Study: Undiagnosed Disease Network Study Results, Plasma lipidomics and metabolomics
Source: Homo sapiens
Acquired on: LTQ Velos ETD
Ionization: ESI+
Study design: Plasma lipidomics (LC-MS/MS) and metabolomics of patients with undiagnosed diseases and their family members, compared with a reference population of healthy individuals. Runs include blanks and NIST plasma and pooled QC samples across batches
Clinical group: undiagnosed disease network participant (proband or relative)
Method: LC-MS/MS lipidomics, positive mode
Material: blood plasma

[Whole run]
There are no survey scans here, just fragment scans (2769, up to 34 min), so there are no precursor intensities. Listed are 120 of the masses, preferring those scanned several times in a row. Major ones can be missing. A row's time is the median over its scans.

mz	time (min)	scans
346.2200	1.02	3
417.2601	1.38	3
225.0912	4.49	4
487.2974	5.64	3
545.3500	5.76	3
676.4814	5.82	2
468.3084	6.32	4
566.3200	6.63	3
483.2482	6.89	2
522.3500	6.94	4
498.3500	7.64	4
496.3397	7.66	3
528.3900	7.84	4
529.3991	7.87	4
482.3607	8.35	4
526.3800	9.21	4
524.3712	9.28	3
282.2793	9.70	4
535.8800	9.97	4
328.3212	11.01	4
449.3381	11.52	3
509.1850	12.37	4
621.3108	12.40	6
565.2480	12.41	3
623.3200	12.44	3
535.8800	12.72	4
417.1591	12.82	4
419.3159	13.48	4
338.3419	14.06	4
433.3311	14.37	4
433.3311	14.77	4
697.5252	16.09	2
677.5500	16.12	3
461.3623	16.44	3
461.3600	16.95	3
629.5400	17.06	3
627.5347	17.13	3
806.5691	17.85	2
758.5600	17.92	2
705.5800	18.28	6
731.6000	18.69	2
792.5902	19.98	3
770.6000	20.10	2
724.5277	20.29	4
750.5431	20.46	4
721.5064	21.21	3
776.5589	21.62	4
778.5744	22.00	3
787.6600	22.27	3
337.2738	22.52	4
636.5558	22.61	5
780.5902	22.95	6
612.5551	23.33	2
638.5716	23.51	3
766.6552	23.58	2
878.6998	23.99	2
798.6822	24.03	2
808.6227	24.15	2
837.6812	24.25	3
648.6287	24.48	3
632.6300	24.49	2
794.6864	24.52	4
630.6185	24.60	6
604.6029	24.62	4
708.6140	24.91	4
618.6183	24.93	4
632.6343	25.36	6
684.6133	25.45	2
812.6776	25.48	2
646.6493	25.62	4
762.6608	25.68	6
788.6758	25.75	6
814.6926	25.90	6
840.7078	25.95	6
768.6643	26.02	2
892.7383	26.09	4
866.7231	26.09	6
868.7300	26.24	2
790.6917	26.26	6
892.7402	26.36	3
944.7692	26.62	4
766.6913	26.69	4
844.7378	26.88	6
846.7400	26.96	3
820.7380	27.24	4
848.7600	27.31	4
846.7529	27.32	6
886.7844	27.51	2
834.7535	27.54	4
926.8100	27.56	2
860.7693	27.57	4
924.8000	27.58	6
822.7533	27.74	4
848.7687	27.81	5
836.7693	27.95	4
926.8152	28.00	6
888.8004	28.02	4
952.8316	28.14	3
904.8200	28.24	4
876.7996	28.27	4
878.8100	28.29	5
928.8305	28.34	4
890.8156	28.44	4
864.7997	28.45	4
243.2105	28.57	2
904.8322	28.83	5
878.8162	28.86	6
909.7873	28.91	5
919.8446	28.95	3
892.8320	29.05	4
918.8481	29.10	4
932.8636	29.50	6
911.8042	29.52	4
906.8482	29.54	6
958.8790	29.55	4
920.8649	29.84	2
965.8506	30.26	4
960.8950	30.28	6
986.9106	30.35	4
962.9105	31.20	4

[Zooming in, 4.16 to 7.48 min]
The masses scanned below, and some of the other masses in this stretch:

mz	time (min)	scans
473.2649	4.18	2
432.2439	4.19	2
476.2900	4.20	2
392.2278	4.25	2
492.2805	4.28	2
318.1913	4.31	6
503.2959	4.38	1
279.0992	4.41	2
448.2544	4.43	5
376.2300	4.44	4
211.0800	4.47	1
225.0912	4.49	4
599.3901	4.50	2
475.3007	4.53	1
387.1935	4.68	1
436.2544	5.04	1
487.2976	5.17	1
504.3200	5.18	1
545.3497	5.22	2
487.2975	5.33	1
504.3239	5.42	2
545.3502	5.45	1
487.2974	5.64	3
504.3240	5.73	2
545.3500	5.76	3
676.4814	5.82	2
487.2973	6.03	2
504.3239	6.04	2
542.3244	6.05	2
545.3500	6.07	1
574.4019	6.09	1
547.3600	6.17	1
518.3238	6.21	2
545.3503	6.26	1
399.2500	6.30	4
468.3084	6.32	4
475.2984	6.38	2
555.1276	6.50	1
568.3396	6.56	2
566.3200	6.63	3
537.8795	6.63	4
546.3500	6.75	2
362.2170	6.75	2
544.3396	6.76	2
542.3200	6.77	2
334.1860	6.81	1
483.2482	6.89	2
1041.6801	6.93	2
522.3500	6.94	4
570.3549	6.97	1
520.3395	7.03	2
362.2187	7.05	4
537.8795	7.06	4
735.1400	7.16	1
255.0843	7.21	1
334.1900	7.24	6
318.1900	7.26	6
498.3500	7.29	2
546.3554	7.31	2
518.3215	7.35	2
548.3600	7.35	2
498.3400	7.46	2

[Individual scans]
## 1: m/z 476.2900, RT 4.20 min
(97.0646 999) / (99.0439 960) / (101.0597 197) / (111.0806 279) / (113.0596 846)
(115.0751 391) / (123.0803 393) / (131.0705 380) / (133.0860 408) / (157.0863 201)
Candidate ion formulas, none certain: C29H38N3O3+, score 0.37. Small ions: 157.0863 C8H13O3+, 133.0860 C6H13O3+, 131.0705 C6H11O3+, 123.0803 C8H11O+, 113.0596 C6H9O2+, 111.0806 C7H11O+, 101.0597 C5H9O2+, 99.0439 C5H7O2+.

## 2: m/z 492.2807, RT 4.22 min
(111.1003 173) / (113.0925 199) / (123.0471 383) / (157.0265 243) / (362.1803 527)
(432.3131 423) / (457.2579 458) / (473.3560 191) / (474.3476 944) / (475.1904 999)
Ion formula probably C23H42NO10+. A better scan would help confirm this.

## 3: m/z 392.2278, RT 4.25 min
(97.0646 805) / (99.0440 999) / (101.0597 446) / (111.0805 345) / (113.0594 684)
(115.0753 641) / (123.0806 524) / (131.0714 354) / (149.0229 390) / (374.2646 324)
Ion formula probably C18H34NO8+. Confidence 0.64.
Assigned peaks: m/z 149.0229 C8H5O3+; m/z 123.0806 C8H11O+; m/z 115.0753 C6H11O2+; m/z 113.0594 C6H9O2+; m/z 111.0805 C7H11O+; m/z 101.0597 C5H9O2+; m/z 99.0440 C5H7O2+; m/z 97.0646 C6H9O+

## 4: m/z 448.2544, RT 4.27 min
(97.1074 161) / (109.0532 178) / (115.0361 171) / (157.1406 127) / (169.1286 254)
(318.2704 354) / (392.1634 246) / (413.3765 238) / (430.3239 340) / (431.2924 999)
Unassigned.

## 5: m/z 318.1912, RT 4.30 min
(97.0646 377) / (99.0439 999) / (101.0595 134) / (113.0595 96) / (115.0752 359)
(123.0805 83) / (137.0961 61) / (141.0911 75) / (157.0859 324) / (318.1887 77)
C15H28NO6+; most likely C15H24O6 as [M+NH4]+. No structure assigned. Confidence 0.87.
Assigned peaks: m/z 318.1887 precursor; m/z 157.0859 C8H13O3+; m/z 141.0911 C8H13O2+; m/z 137.0961 C9H13O+; m/z 123.0805 C8H11O+; m/z 115.0752 C6H11O2+; m/z 113.0595 C6H9O2+; m/z 101.0595 C5H9O2+; m/z 99.0439 C5H7O2+; m/z 97.0646 C6H9O+
Chance of each structure for C15H24O6 [M+NH4]+: CC=COC1C(C2COC(C)(C)O2)OC2OC(C)(C)OC21 (11%); something else (89%)

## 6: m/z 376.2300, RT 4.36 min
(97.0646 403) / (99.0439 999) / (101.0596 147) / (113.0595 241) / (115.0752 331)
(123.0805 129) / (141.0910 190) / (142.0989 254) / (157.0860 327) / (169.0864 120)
Candidate ion formulas, none certain: C16H35NNaO7+, score 0.82. The first would be C16H35NO7 as [M+Na]+. Under C16H35NNaO7+: fragment formulas: 169.0864 C9H13O3+, 157.0860 C8H13O3+, 141.0910 C8H13O2+, 123.0805 C8H11O+, 115.0752 C6H11O2+, 113.0595 C6H9O2+, 101.0596 C5H9O2+, 99.0439 C5H7O2+, 97.0646 C6H9O+.

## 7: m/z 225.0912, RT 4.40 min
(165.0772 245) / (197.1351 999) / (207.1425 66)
The ion is C15H13O2+. A better scan would help confirm this.

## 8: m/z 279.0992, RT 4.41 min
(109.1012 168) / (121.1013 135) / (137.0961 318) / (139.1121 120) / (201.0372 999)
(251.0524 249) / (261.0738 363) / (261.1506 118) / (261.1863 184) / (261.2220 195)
Small ions: 139.1121 C9H15O+, 137.0961 C9H13O+, 121.1013 C9H13+, 109.1012 C8H13+.

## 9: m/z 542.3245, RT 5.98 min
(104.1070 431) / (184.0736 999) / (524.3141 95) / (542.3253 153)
lysophosphatidylcholine; LPC 20:5; C28H48NO7P; [M+H]+.
Assigned peaks: m/z 542.3253 precursor; m/z 524.3141 C28H47NO6P+ loss of H2O; m/z 184.0736 C5H15NO4P+; m/z 104.1070 C5H14NO+

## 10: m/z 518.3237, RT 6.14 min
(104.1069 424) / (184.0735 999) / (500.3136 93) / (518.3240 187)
Lipid: LPC 18:3 (C26H48NO7P, [M+H]+).
Assigned peaks: m/z 518.3240 precursor; m/z 500.3136 C26H47NO6P+ loss of H2O; m/z 184.0735 C5H15NO4P+; m/z 104.1069 C5H14NO+

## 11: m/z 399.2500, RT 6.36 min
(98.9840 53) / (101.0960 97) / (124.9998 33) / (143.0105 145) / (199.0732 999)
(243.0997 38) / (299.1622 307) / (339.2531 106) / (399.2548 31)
Formula C18H39O7P, ion [M+H]+. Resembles Tri(butoxyethyl)phosphate (CCCCOCCOP(=O)(OCCOCCCC)OCCOCCCC) but not peak for peak; possibly an isomer. Class: Organic phosphoric acids and derivatives.
Assigned peaks: m/z 399.2548 precursor; m/z 299.1622 C12H28O6P+; m/z 243.0997 C8H20O6P+; m/z 199.0732 C6H16O5P+; m/z 143.0105 C2H8O5P+; m/z 124.9998 C2H6O4P+; m/z 101.0960 C6H13O+; m/z 98.9840 H4O4P+

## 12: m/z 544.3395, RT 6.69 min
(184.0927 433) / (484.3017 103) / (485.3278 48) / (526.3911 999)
The ion is C28H51NO7P+. A better scan would help confirm this. Some main peaks are unassigned, so the spectrum may be mixed.

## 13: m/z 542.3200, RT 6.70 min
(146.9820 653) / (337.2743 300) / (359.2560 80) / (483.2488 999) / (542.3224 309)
C26H50NNaO7P+; most likely C26H50NO7P as [M+Na]+. No structure assigned. Confidence 0.96. Class: Glycerophospholipids.
Assigned peaks: m/z 542.3224 precursor; m/z 483.2488 C23H41NaO7P+ loss of C3H9N; m/z 359.2560 C21H36NaO3+; m/z 337.2743 C21H37O3+; m/z 146.9820 C2H5NaO4P+

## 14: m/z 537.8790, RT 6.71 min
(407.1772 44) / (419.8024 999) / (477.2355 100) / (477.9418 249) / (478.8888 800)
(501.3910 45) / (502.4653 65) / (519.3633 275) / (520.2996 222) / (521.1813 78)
Reads as inorganic or metal-containing ion. A better scan would help confirm this. Confidence 0.78.

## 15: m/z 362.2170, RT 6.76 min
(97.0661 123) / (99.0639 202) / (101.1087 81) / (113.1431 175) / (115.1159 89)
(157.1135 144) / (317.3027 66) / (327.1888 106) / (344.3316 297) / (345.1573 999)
The ion is C17H32NO7+. A better scan would help confirm this.

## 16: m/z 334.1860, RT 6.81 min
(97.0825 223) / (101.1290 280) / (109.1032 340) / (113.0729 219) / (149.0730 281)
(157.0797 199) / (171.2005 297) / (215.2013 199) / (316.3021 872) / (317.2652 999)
No annotation.

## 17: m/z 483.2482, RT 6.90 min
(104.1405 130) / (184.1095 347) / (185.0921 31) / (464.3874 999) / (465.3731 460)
Ion formula probably C23H41NaO7P+. This ion alone may not settle the call.

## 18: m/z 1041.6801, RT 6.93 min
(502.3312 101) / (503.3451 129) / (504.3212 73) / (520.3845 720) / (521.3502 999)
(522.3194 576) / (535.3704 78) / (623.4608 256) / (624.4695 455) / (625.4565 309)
Ion formula probably C52H101N2O14P2+. The selected precursor is its M+2 isotope peak.

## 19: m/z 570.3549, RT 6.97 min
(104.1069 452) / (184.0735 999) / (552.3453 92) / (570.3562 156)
[M+H]+ of LPC 22:5, C30H52NO7P (rule-based lipid annotation).
Assigned peaks: m/z 570.3562 precursor; m/z 552.3453 C30H51NO6P+ loss of H2O; m/z 184.0735 C5H15NO4P+; m/z 104.1069 C5H14NO+

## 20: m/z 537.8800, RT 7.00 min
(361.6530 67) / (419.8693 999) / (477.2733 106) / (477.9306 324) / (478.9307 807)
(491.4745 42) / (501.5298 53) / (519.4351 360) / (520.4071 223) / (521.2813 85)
Reads as inorganic or metal-containing ion. A better scan would help confirm this. Confidence 0.77.

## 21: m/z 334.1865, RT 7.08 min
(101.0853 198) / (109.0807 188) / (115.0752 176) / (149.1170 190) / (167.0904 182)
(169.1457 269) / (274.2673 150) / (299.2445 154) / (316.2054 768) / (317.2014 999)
The ion is C15H28NO7+. A better scan would help confirm this.

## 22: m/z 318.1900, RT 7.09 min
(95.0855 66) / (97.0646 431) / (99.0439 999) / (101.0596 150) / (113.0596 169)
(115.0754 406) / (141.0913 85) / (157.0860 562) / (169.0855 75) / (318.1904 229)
C15H28NO6+; most likely C15H24O6 as [M+NH4]+. No structure assigned. Confidence 0.87.
Assigned peaks: m/z 318.1904 precursor; m/z 169.0855 C9H13O3+; m/z 157.0860 C8H13O3+; m/z 141.0913 C8H13O2+; m/z 115.0754 C6H11O2+; m/z 113.0596 C6H9O2+; m/z 101.0596 C5H9O2+; m/z 99.0439 C5H7O2+; m/z 97.0646 C6H9O+; m/z 95.0855 C7H11+
Chance of each structure for C15H24O6 [M+NH4]+: CC=COC1C(C2COC(C)(C)O2)OC2OC(C)(C)OC21 (11%); something else (89%)

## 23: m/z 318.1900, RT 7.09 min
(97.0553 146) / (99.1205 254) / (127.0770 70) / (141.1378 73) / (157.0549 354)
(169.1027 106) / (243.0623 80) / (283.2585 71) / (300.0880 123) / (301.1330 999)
The ion is C15H28NO6+. A better scan would help confirm this. Some main peaks are unassigned, so the spectrum may be mixed.

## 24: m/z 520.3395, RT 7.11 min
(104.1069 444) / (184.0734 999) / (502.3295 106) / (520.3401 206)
Fragments are those of a lysophosphatidylcholine. Mass fits LPC 18:2, C26H50NO7P, as [M+H]+.
Assigned peaks: m/z 520.3401 precursor; m/z 502.3295 C26H49NO6P+ loss of H2O; m/z 184.0734 C5H15NO4P+; m/z 104.1069 C5H14NO+

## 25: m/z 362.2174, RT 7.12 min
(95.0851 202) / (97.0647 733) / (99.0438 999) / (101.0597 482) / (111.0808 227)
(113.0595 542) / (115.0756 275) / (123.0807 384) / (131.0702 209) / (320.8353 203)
C17H32NO7+; most likely C17H28O7 as [M+NH4]+. No structure assigned. Confidence 0.78.
Assigned peaks: m/z 131.0702 C6H11O3+; m/z 123.0807 C8H11O+; m/z 115.0756 C6H11O2+; m/z 113.0595 C6H9O2+; m/z 111.0808 C7H11O+; m/z 101.0597 C5H9O2+; m/z 99.0438 C5H7O2+; m/z 97.0647 C6H9O+; m/z 95.0851 C7H11+

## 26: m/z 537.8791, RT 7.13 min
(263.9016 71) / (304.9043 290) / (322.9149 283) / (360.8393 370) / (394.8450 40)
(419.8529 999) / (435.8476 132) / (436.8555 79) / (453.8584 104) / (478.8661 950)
Reads as inorganic or metal-containing ion. Confidence 0.80.

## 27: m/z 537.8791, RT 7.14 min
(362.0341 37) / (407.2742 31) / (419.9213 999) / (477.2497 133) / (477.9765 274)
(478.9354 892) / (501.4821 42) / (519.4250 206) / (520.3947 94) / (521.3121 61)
Reads as inorganic or metal-containing ion. A better scan would help confirm this. Confidence 0.78.

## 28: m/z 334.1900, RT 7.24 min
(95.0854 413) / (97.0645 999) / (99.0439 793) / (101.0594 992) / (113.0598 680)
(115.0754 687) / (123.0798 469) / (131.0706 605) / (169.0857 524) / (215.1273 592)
Small ions: 131.0706 C6H11O3+, 115.0754 C6H11O2+, 113.0598 C6H9O2+, 99.0439 C5H7O2+, 95.0854 C7H11+.

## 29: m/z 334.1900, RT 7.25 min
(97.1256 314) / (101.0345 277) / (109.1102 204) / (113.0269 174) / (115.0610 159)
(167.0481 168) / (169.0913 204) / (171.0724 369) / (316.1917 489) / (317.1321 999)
Small ions: 101.0345 C3H5N2O2+.

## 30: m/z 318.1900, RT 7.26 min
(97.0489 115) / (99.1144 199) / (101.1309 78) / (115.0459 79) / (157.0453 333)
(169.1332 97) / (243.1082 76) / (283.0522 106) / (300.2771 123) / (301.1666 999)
Ion formula probably C15H28NO6+. A better scan would help confirm this.

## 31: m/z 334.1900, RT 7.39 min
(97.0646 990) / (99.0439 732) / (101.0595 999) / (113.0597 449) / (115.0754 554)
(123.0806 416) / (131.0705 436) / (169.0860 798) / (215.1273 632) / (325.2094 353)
Small ions: 131.0705 C6H11O3+, 123.0806 C8H11O+, 115.0754 C6H11O2+, 113.0597 C6H9O2+, 99.0439 C5H7O2+.

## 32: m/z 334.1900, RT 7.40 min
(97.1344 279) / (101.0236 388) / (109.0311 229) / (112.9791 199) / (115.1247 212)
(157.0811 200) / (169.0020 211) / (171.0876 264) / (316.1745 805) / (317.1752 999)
Small ions: 171.0876 C6H11N4O2+, 101.0236 C4H5O3+.

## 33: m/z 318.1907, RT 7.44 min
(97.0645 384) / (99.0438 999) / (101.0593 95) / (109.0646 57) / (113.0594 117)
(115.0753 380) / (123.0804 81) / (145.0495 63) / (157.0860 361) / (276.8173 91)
C15H28NO6+; most likely C15H24O6 as [M+NH4]+. No structure assigned. Confidence 0.87.
Assigned peaks: m/z 157.0860 C8H13O3+; m/z 145.0495 C6H9O4+; m/z 123.0804 C8H11O+; m/z 115.0753 C6H11O2+; m/z 113.0594 C6H9O2+; m/z 109.0646 C7H9O+; m/z 101.0593 C5H9O2+; m/z 99.0438 C5H7O2+; m/z 97.0645 C6H9O+
Chance of each structure for C15H24O6 [M+NH4]+: CC=COC1C(C2COC(C)(C)O2)OC2OC(C)(C)OC21 (11%); something else (89%)

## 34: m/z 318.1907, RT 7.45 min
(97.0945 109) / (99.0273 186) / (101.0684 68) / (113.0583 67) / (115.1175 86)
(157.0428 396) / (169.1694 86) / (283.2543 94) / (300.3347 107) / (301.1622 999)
The ion is C15H28NO6+. A better scan would help confirm this.

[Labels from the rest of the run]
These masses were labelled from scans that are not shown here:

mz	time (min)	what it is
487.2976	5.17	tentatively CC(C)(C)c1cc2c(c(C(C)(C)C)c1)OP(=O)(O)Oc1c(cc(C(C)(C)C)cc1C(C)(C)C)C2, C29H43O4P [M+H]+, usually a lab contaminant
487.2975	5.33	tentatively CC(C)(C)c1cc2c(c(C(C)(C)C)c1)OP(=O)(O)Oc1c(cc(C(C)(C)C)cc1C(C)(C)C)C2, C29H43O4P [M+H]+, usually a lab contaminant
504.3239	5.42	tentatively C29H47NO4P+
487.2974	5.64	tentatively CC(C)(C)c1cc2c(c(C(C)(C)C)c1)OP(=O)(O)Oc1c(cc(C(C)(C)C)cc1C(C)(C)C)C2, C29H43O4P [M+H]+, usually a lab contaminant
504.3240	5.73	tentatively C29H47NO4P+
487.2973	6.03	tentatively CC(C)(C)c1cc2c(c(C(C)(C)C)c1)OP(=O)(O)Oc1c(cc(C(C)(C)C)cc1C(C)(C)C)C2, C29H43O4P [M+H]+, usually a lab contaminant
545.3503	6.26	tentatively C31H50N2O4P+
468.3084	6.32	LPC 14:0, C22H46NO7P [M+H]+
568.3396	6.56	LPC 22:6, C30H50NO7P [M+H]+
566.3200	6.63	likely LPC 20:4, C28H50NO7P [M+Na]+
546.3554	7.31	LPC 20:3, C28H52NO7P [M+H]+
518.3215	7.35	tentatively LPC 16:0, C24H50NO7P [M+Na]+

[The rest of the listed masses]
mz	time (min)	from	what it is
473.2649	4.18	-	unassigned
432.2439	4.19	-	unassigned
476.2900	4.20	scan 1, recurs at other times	unassigned (perhaps background, or a peak's tail)
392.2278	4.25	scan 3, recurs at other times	tentatively C18H34NO8+ (perhaps background, or a peak's tail)
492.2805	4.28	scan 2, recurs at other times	tentatively C23H42NO10+ (perhaps background, or a peak's tail)
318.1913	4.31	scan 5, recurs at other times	probably C15H24O6 [M+NH4]+ (perhaps background, or a peak's tail)
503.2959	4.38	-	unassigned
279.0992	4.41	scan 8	unassigned
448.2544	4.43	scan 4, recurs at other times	unassigned (perhaps background, or a peak's tail)
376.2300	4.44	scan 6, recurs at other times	unassigned (perhaps background, or a peak's tail)
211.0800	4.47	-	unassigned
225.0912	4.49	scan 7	probably C15H13O2+
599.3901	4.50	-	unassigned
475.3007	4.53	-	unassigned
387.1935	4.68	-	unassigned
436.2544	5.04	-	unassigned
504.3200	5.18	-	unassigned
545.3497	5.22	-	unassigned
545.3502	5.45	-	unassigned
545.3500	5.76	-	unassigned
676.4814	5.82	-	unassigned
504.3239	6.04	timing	probably [M+NH4]+ of the molecule that gives 487.2973 (C29H43O4P), usually a lab contaminant
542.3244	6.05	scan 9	LPC 20:5, C28H48NO7P [M+H]+
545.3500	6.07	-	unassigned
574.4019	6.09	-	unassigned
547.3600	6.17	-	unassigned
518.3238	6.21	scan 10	LPC 18:3, C26H48NO7P [M+H]+
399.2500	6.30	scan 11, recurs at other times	tentatively Tri(butoxyethyl)phosphate or an isomer, C18H39O7P [M+H]+, usually a lab contaminant (perhaps background, or a peak's tail)
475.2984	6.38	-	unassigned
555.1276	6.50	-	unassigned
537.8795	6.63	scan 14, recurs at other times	probably an inorganic or metal-containing ion (perhaps background, or a peak's tail)
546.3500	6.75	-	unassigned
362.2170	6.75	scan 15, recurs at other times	probably C17H32NO7+ (perhaps background, or a peak's tail)
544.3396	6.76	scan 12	probably C28H51NO7P+ (the spectrum may be mixed)
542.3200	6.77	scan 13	probably C26H50NO7P [M+Na]+
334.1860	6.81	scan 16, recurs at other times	unassigned (perhaps background, or a peak's tail)
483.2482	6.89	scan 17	tentatively C23H41NaO7P+
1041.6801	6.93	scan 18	perhaps an isotope peak of C52H101N2O14P2+
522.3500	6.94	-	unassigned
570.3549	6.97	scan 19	LPC 22:5, C30H52NO7P [M+H]+
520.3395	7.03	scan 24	LPC 18:2, C26H50NO7P [M+H]+
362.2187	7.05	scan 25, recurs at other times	probably C17H28O7 [M+NH4]+ (perhaps background, or a peak's tail)
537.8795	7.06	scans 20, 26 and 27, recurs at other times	probably an inorganic or metal-containing ion (perhaps background, or a peak's tail)
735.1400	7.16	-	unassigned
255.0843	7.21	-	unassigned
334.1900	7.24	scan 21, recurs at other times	probably C15H28NO7+ (perhaps background, or a peak's tail)
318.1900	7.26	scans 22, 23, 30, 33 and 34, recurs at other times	probably C15H24O6 [M+NH4]+ (perhaps background, or a peak's tail)
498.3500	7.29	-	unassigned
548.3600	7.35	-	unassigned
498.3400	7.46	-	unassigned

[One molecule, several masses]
- At 6.03 min, 2 masses probably come from one molecule, tentatively CC(C)(C)c1cc2c(c(C(C)(C)C)c1)OP(=O)(O)Oc1c(cc(C(C)(C)C)cc1C(C)(C)C)C2 (C29H43O4P), usually a lab contaminant: 487.2973 [M+H]+ and 504.3239 [M+NH4]+.